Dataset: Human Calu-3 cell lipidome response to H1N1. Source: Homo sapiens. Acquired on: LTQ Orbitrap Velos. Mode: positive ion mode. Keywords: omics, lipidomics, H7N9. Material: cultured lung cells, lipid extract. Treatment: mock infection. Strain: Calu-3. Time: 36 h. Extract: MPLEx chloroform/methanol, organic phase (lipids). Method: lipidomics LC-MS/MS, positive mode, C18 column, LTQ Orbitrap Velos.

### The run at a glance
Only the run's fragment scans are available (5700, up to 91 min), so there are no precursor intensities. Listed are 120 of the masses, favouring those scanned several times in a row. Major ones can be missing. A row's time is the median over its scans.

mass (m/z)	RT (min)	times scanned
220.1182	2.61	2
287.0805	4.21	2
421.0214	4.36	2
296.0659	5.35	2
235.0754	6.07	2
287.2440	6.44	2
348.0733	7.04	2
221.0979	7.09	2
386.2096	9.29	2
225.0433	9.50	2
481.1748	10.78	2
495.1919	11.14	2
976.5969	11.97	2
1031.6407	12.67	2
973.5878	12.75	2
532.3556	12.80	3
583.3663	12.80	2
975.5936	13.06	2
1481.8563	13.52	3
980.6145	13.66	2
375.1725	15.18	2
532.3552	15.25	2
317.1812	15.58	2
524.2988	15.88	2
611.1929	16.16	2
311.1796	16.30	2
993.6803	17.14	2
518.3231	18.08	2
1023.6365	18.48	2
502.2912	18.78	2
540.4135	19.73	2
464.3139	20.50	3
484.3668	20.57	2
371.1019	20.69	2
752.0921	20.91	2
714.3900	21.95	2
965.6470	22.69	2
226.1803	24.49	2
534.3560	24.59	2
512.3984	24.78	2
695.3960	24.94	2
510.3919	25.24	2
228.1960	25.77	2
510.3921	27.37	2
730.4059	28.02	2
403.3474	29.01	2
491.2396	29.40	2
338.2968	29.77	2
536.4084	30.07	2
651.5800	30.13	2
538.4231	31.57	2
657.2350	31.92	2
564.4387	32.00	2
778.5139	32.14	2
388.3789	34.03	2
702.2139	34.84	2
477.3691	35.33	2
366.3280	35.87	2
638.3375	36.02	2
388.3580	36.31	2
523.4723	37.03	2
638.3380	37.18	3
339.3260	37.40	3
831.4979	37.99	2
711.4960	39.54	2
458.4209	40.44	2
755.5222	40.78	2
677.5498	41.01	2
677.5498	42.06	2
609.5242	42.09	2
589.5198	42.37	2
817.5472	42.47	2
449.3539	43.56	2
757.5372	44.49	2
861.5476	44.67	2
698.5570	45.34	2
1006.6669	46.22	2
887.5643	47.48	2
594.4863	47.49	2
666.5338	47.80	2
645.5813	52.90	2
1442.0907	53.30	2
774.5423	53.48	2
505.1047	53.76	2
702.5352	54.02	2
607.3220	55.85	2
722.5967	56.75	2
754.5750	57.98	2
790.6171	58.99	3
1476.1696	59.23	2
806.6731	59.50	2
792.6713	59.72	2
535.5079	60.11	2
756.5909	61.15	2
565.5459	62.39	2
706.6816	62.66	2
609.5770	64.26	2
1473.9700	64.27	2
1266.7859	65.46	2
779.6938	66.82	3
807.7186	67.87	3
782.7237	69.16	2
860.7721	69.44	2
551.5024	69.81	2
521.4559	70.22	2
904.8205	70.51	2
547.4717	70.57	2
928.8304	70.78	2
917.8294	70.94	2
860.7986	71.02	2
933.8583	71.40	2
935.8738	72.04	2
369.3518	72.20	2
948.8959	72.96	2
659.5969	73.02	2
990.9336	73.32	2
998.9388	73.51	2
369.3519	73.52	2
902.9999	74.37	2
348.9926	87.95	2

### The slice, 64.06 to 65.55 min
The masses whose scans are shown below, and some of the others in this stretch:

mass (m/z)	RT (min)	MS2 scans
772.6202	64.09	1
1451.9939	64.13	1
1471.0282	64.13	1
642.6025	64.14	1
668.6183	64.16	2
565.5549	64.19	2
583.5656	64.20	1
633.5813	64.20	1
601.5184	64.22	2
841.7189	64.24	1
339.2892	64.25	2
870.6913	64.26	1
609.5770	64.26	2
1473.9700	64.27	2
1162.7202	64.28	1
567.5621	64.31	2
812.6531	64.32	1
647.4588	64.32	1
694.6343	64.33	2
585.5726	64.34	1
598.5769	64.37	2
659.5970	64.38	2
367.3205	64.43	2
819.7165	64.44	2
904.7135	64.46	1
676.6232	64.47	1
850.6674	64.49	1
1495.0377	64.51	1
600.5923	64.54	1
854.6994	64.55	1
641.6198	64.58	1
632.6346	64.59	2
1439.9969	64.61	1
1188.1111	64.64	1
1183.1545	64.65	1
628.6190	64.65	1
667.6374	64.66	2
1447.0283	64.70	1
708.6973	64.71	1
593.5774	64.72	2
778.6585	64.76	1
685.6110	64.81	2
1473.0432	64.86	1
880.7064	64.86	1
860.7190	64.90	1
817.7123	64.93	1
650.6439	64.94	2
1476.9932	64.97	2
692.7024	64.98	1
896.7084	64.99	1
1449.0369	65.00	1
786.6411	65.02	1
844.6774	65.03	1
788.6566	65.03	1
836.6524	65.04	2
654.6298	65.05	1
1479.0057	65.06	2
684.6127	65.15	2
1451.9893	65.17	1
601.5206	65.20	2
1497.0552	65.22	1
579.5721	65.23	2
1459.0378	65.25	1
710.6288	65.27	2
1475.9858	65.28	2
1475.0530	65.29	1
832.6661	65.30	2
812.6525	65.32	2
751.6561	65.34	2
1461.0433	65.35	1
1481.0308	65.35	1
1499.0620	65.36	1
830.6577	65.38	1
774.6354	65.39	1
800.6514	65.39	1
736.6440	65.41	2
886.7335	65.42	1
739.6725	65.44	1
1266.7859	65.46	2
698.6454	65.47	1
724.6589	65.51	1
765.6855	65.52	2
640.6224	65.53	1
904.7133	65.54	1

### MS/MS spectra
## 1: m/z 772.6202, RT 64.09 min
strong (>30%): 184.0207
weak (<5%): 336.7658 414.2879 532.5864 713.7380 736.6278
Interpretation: Best ion formula, uncertain: C44H87NO7P+. Much of the strong signal is not assigned to this ion.

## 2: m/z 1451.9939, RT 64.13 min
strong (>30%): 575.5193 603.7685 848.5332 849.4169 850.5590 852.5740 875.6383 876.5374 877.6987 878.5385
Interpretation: Best ion formula, uncertain: C81H145O17P2+. This ion alone may not settle the call. Much of the strong signal is not assigned to this ion.

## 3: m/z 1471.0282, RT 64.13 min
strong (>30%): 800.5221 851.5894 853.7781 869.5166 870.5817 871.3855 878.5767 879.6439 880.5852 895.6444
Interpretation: Best ion formula, uncertain: C81H148NO17P2+. What was isolated is the M+2 isotope of that ion.

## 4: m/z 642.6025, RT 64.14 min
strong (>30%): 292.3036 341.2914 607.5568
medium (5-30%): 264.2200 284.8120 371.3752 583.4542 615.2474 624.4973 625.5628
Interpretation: Best ion formula, uncertain: C39H80NO5+.

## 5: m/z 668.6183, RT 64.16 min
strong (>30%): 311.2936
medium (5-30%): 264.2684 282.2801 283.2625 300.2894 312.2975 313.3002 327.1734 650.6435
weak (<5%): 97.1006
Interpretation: Best ion formula, uncertain: C41H82NO5+.
Peak formulas, by exact mass:
  m/z 311.2936 C20H39O2+
  m/z 300.2894 C18H38NO2+
  m/z 283.2625 C18H35O2+
  m/z 282.2801 C18H36NO+
  m/z 264.2684 C18H34N+
  m/z 97.1006 C7H13+

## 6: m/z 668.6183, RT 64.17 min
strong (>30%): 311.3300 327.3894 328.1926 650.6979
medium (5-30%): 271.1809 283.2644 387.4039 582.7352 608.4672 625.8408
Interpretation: Best ion formula, uncertain: C41H82NO5+.

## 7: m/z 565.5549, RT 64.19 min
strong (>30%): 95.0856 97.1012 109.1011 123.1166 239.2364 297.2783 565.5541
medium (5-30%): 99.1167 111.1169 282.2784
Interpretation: Candidate ion formulas, none certain: C37H73O3+ 0.81. If right, neutral C37H72O3, [M+H]+. Assuming C37H73O3+: assigned product ions: 297.2783 C19H37O2+, 239.2364 C16H31O+, 123.1166 C9H15+, 111.1169 C8H15+, 109.1011 C8H13+, 99.1167 C7H15+, 97.1012 C7H13+, 95.0856 C7H11+.

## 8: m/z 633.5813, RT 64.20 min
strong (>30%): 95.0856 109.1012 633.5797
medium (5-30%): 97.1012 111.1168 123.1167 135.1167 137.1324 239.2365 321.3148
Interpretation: Best ion formula, uncertain: C41H77O4+.
Peak formulas, by exact mass:
  m/z 633.5797 precursor
  m/z 321.3148 C22H41O+
  m/z 239.2365 C16H31O+
  m/z 137.1324 C10H17+
  m/z 135.1167 C10H15+
  m/z 123.1167 C9H15+
  m/z 111.1168 C8H15+
  m/z 109.1012 C8H13+
  m/z 97.1012 C7H13+
  m/z 95.0856 C7H11+

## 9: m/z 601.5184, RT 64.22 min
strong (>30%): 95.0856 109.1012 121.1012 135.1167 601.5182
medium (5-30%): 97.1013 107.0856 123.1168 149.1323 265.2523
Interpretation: Ion C39H69O4+, likely [M+H-H2O]+ of C39H70O5; structure open.
Peak formulas, by exact mass:
  m/z 601.5182 precursor
  m/z 265.2523 C18H33O+
  m/z 149.1323 C11H17+
  m/z 135.1167 C10H15+
  m/z 123.1168 C9H15+
  m/z 121.1012 C9H13+
  m/z 109.1012 C8H13+
  m/z 107.0856 C8H11+
  m/z 97.1013 C7H13+
  m/z 95.0856 C7H11+

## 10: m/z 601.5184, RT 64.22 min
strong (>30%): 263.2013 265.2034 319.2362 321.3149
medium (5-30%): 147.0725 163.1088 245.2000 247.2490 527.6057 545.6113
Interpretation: Best ion formula, uncertain: C39H69O4+. A better scan would help confirm this.

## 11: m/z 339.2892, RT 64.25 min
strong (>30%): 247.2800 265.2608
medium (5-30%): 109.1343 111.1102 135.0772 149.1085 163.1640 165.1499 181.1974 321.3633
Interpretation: Ion formula C21H39O3+; adduct and structure open. A better scan would help confirm this. Much of the strong signal is not assigned to this ion.

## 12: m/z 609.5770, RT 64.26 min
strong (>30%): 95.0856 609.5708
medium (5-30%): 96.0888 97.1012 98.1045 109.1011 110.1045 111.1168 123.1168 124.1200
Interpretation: Fragments with one fitting formula: 123.1168 C9H15+, 111.1168 C8H15+, 109.1011 C8H13+, 97.1012 C7H13+, 95.0856 C7H11+.

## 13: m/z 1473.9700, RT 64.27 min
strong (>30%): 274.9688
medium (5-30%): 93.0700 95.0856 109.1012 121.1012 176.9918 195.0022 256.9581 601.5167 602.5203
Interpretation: A weak lead: CL 72:7, C81H144O17P2, [M+Na]+. A better scan would help confirm this.
Peak formulas, by exact mass:
  m/z 274.9688 C3H10NaO9P2+
  m/z 256.9581 C3H8NaO8P2+
  m/z 195.0022 C3H9NaO6P+
  m/z 176.9918 C3H7NaO5P+
  m/z 121.1012 C9H13+
  m/z 109.1012 C8H13+
  m/z 95.0856 C7H11+
  m/z 93.0700 C7H9+

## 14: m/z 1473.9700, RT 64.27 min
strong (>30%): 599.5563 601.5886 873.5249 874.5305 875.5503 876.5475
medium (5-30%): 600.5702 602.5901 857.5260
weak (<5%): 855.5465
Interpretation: Best ion formula, uncertain: C81H144NaO17P2+. A better scan would help confirm this. Much of the strong signal is not assigned to this ion.

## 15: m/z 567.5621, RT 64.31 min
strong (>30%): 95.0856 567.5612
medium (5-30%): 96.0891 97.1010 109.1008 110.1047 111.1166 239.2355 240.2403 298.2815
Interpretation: Fragments with one fitting formula: 111.1166 C8H15+, 109.1008 C8H13+, 97.1010 C7H13+, 95.0856 C7H11+.

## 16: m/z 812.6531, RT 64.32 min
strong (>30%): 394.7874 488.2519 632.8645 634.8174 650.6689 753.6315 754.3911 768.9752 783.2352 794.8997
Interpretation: Best ion formula, uncertain: C47H91NO7P+. Much of the strong signal is not assigned to this ion.

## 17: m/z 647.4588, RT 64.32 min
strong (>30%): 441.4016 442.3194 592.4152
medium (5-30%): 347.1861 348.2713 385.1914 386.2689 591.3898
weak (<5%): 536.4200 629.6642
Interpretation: Ion formula C42H64O3P+; adduct and structure open. A better scan would help confirm this.

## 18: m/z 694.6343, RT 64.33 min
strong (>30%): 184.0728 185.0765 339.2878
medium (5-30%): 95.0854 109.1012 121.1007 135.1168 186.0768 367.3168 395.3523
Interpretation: Fragments with one fitting formula: 135.1168 C10H15+, 121.1007 C9H13+, 109.1012 C8H13+, 95.0854 C7H11+.

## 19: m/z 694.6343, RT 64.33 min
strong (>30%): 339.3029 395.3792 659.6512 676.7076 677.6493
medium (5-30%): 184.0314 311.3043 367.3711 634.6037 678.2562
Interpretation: Best ion formula, uncertain: C43H84NO5+. Much of the strong signal is not assigned to this ion.

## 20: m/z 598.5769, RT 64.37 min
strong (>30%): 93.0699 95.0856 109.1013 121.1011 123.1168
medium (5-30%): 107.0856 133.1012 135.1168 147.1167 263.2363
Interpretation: Best ion formula, uncertain: C37H76NO4+.
Peak formulas, by exact mass:
  m/z 263.2363 C18H31O+
  m/z 147.1167 C11H15+
  m/z 135.1168 C10H15+
  m/z 133.1012 C10H13+
  m/z 123.1168 C9H15+
  m/z 121.1011 C9H13+
  m/z 109.1013 C8H13+
  m/z 107.0856 C8H11+
  m/z 95.0856 C7H11+
  m/z 93.0699 C7H9+

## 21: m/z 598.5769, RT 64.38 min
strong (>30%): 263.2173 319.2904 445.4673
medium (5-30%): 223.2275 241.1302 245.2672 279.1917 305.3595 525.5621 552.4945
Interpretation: Best ion formula, uncertain: C37H76NO4+. Much of the strong signal is not assigned to this ion.

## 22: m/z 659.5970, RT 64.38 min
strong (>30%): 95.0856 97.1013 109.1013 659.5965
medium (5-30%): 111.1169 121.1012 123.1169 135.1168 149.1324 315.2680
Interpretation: Ion C43H79O4+, likely [M+H-H2O]+ of C43H80O5; structure open.
Peak formulas, by exact mass:
  m/z 659.5965 precursor
  m/z 315.2680 C22H35O+
  m/z 149.1324 C11H17+
  m/z 135.1168 C10H15+
  m/z 123.1169 C9H15+
  m/z 121.1012 C9H13+
  m/z 111.1169 C8H15+
  m/z 109.1013 C8H13+
  m/z 97.1013 C7H13+
  m/z 95.0856 C7H11+

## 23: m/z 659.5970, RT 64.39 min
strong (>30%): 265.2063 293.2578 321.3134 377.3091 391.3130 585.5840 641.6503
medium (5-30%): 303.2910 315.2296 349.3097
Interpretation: Best ion formula, uncertain: C43H79O4+.

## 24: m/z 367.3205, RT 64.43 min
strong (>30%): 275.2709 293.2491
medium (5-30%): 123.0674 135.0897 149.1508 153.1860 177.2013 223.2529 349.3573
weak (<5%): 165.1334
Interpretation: Ion formula C23H43O3+; adduct and structure open. A better scan would help confirm this.

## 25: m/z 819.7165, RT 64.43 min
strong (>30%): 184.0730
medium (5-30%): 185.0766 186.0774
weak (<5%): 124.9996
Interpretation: A weak lead: SM 42:0;O2, C47H97N2O6P, [M+H]+. What was isolated is the M+2 isotope of that ion.

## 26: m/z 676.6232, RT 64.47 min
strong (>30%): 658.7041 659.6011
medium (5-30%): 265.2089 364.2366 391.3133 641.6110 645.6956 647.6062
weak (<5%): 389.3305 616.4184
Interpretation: Best ion formula, uncertain: C43H82NO4+. A better scan would help confirm this.

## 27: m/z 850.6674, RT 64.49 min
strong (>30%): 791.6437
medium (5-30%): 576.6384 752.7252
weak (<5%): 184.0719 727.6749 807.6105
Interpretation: Best ion formula, uncertain: C50H93NO7P+. Much of the strong signal is not assigned to this ion.

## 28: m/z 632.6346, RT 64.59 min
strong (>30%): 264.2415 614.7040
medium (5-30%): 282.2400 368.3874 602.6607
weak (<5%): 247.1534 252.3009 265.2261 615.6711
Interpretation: Ion formula C42H82NO2+; adduct and structure open. A better scan would help confirm this. Much of the strong signal is not assigned to this ion.

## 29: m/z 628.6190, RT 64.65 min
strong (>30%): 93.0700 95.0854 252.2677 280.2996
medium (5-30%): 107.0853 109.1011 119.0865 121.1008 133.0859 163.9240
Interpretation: Fragments with one fitting formula: 133.0859 C6H13O3+, 121.1008 C9H13+, 109.1011 C8H13+, 107.0853 C8H11+, 95.0854 C7H11+, 93.0700 C7H9+. Possible markers: 133.0859 (polyethylene glycol unit).

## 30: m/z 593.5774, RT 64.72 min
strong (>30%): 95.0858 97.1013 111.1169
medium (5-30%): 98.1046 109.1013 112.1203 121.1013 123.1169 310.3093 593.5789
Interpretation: Candidate ion formulas, none certain: C41H73N2+ 0.14. Fragments with one fitting formula: 123.1169 C9H15+, 121.1013 C9H13+, 111.1169 C8H15+, 109.1013 C8H13+, 97.1013 C7H13+, 95.0858 C7H11+.

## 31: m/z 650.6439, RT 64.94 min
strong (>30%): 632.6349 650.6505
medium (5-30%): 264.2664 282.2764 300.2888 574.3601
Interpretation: Ion formula C42H84NO3+; adduct and structure open.
Peak formulas, by exact mass:
  m/z 650.6505 precursor
  m/z 632.6349 C42H82NO2+ (loss of H2O)
  m/z 300.2888 C18H38NO2+

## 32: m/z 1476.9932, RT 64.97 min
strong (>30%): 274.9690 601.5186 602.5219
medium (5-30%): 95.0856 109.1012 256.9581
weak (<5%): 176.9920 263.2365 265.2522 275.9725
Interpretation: Best ion formula, uncertain: C81H146NaO17P2+. What was isolated is the M+1 isotope of that ion.

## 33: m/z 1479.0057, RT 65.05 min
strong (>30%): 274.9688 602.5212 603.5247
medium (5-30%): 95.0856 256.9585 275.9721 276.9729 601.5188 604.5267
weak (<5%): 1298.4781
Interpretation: Best ion formula, uncertain: C81H148NaO17P2+. What was isolated is the M+1 isotope of that ion.

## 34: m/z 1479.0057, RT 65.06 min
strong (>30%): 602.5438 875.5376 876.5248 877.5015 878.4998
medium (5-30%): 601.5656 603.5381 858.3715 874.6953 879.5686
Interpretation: Best ion formula, uncertain: C81H148NaO17P2+. What was isolated is the M+1 isotope of that ion.

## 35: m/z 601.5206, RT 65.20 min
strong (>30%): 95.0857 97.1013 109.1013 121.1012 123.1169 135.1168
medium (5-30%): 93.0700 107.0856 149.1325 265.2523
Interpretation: Ion C39H69O4+, likely [M+H-H2O]+ of C39H70O5; structure open.
Peak formulas, by exact mass:
  m/z 265.2523 C18H33O+
  m/z 149.1325 C11H17+
  m/z 135.1168 C10H15+
  m/z 123.1169 C9H15+
  m/z 121.1012 C9H13+
  m/z 109.1013 C8H13+
  m/z 107.0856 C8H11+
  m/z 97.1013 C7H13+
  m/z 95.0857 C7H11+
  m/z 93.0700 C7H9+

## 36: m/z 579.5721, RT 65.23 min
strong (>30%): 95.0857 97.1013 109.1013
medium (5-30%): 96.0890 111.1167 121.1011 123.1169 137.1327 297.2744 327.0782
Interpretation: Candidate ion formulas, none certain: C38H75O3+ 0.81. If right, neutral C38H74O3, [M+H]+. Assuming C38H75O3+: assigned product ions: 137.1327 C10H17+, 123.1169 C9H15+, 121.1011 C9H13+, 111.1167 C8H15+, 109.1013 C8H13+, 97.1013 C7H13+, 95.0857 C7H11+.

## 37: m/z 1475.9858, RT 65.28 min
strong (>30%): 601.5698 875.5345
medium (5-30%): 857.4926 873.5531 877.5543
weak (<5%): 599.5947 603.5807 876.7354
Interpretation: Best ion formula, uncertain: C81H146NaO17P2+. A better scan would help confirm this. Much of the strong signal is not assigned to this ion.

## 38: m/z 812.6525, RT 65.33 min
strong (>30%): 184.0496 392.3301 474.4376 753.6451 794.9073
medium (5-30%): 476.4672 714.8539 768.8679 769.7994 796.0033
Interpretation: Best ion formula, uncertain: C47H91NO7P+. A better scan would help confirm this.

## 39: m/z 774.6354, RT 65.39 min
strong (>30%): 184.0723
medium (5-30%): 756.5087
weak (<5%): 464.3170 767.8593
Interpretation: Level 3: PC O-36:1 | C44H88NO7P | [M+H]+.

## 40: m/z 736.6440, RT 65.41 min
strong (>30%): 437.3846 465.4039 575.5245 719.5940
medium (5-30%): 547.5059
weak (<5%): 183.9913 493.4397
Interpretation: Best ion formula, uncertain: C45H86NO6+.
Peak formulas, by exact mass:
  m/z 575.5245 C34H71O6+
  m/z 547.5059 C36H67O3+

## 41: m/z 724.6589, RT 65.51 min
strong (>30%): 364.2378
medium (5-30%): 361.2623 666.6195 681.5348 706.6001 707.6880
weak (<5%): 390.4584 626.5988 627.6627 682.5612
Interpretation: Candidate ion formulas, none certain: C48H86NO3+ 0.52. If right, neutral C48H82O3, [M+NH4]+.

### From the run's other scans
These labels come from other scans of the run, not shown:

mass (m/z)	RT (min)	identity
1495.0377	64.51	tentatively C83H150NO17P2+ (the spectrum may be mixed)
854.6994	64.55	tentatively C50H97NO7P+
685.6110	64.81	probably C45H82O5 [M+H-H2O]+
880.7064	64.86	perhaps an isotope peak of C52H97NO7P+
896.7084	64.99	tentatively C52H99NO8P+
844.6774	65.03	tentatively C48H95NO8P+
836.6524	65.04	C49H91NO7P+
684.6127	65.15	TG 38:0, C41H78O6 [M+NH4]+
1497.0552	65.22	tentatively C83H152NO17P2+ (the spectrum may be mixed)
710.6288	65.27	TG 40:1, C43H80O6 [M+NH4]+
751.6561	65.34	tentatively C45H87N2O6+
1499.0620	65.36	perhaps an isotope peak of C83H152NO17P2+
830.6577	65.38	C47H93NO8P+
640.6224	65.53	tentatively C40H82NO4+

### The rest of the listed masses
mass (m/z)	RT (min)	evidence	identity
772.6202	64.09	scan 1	tentatively C44H87NO7P+ (the spectrum may be mixed)
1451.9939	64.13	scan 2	tentatively C81H145O17P2+ (the spectrum may be mixed)
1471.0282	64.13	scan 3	perhaps an isotope peak of C81H148NO17P2+
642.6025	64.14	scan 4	tentatively C39H80NO5+
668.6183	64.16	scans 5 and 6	tentatively C41H82NO5+
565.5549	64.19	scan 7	not assigned
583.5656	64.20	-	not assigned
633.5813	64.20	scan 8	tentatively C41H77O4+
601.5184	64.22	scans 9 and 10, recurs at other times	probably C39H70O5 [M+H-H2O]+ (perhaps background, or a peak's tail)
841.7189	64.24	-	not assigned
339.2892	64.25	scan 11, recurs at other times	probably C21H39O3+ (the spectrum may be mixed) (perhaps background, or a peak's tail)
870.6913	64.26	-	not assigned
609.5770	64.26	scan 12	not assigned
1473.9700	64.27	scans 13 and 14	tentatively CL 72:7, C81H144O17P2 [M+Na]+
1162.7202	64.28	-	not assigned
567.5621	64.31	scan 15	not assigned
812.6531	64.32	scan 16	tentatively C47H91NO7P+ (the spectrum may be mixed)
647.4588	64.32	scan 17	probably C42H64O3P+
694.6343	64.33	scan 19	tentatively C43H84NO5+ (the spectrum may be mixed)
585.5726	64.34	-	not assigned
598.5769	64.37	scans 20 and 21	tentatively C37H76NO4+
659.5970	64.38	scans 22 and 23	probably C43H80O5 [M+H-H2O]+
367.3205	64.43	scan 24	probably C23H43O3+
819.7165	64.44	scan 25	perhaps an isotope peak of C47H98N2O6P+
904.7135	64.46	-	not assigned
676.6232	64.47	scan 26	tentatively C43H82NO4+
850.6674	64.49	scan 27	tentatively C50H93NO7P+ (the spectrum may be mixed)
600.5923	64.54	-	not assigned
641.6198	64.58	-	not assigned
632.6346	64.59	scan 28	probably C42H82NO2+ (the spectrum may be mixed)
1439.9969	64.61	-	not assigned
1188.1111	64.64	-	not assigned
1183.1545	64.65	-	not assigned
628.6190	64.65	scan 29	not assigned
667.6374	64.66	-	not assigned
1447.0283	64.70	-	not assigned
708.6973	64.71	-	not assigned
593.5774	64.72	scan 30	not assigned
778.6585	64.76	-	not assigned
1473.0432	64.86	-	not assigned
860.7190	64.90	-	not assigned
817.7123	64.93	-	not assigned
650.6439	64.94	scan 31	C42H84NO3+
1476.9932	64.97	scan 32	perhaps an isotope peak of C81H146NaO17P2+
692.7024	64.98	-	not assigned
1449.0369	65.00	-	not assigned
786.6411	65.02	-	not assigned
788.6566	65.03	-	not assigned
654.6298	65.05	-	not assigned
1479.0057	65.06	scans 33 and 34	perhaps an isotope peak of C81H148NaO17P2+
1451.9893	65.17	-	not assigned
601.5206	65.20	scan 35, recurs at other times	probably C39H70O5 [M+H-H2O]+ (perhaps background, or a peak's tail)
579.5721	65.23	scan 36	not assigned
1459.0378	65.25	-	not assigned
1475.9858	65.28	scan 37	tentatively C81H146NaO17P2+ (the spectrum may be mixed)
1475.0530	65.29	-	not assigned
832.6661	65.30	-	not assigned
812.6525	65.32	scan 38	tentatively C47H91NO7P+
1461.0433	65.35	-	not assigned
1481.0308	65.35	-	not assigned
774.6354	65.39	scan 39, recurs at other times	PC O-36:1, C44H88NO7P [M+H]+ (perhaps background, or a peak's tail)
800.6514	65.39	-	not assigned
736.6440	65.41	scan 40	tentatively C45H86NO6+
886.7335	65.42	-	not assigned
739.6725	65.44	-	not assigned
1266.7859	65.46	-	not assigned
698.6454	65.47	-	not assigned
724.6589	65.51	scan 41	not assigned
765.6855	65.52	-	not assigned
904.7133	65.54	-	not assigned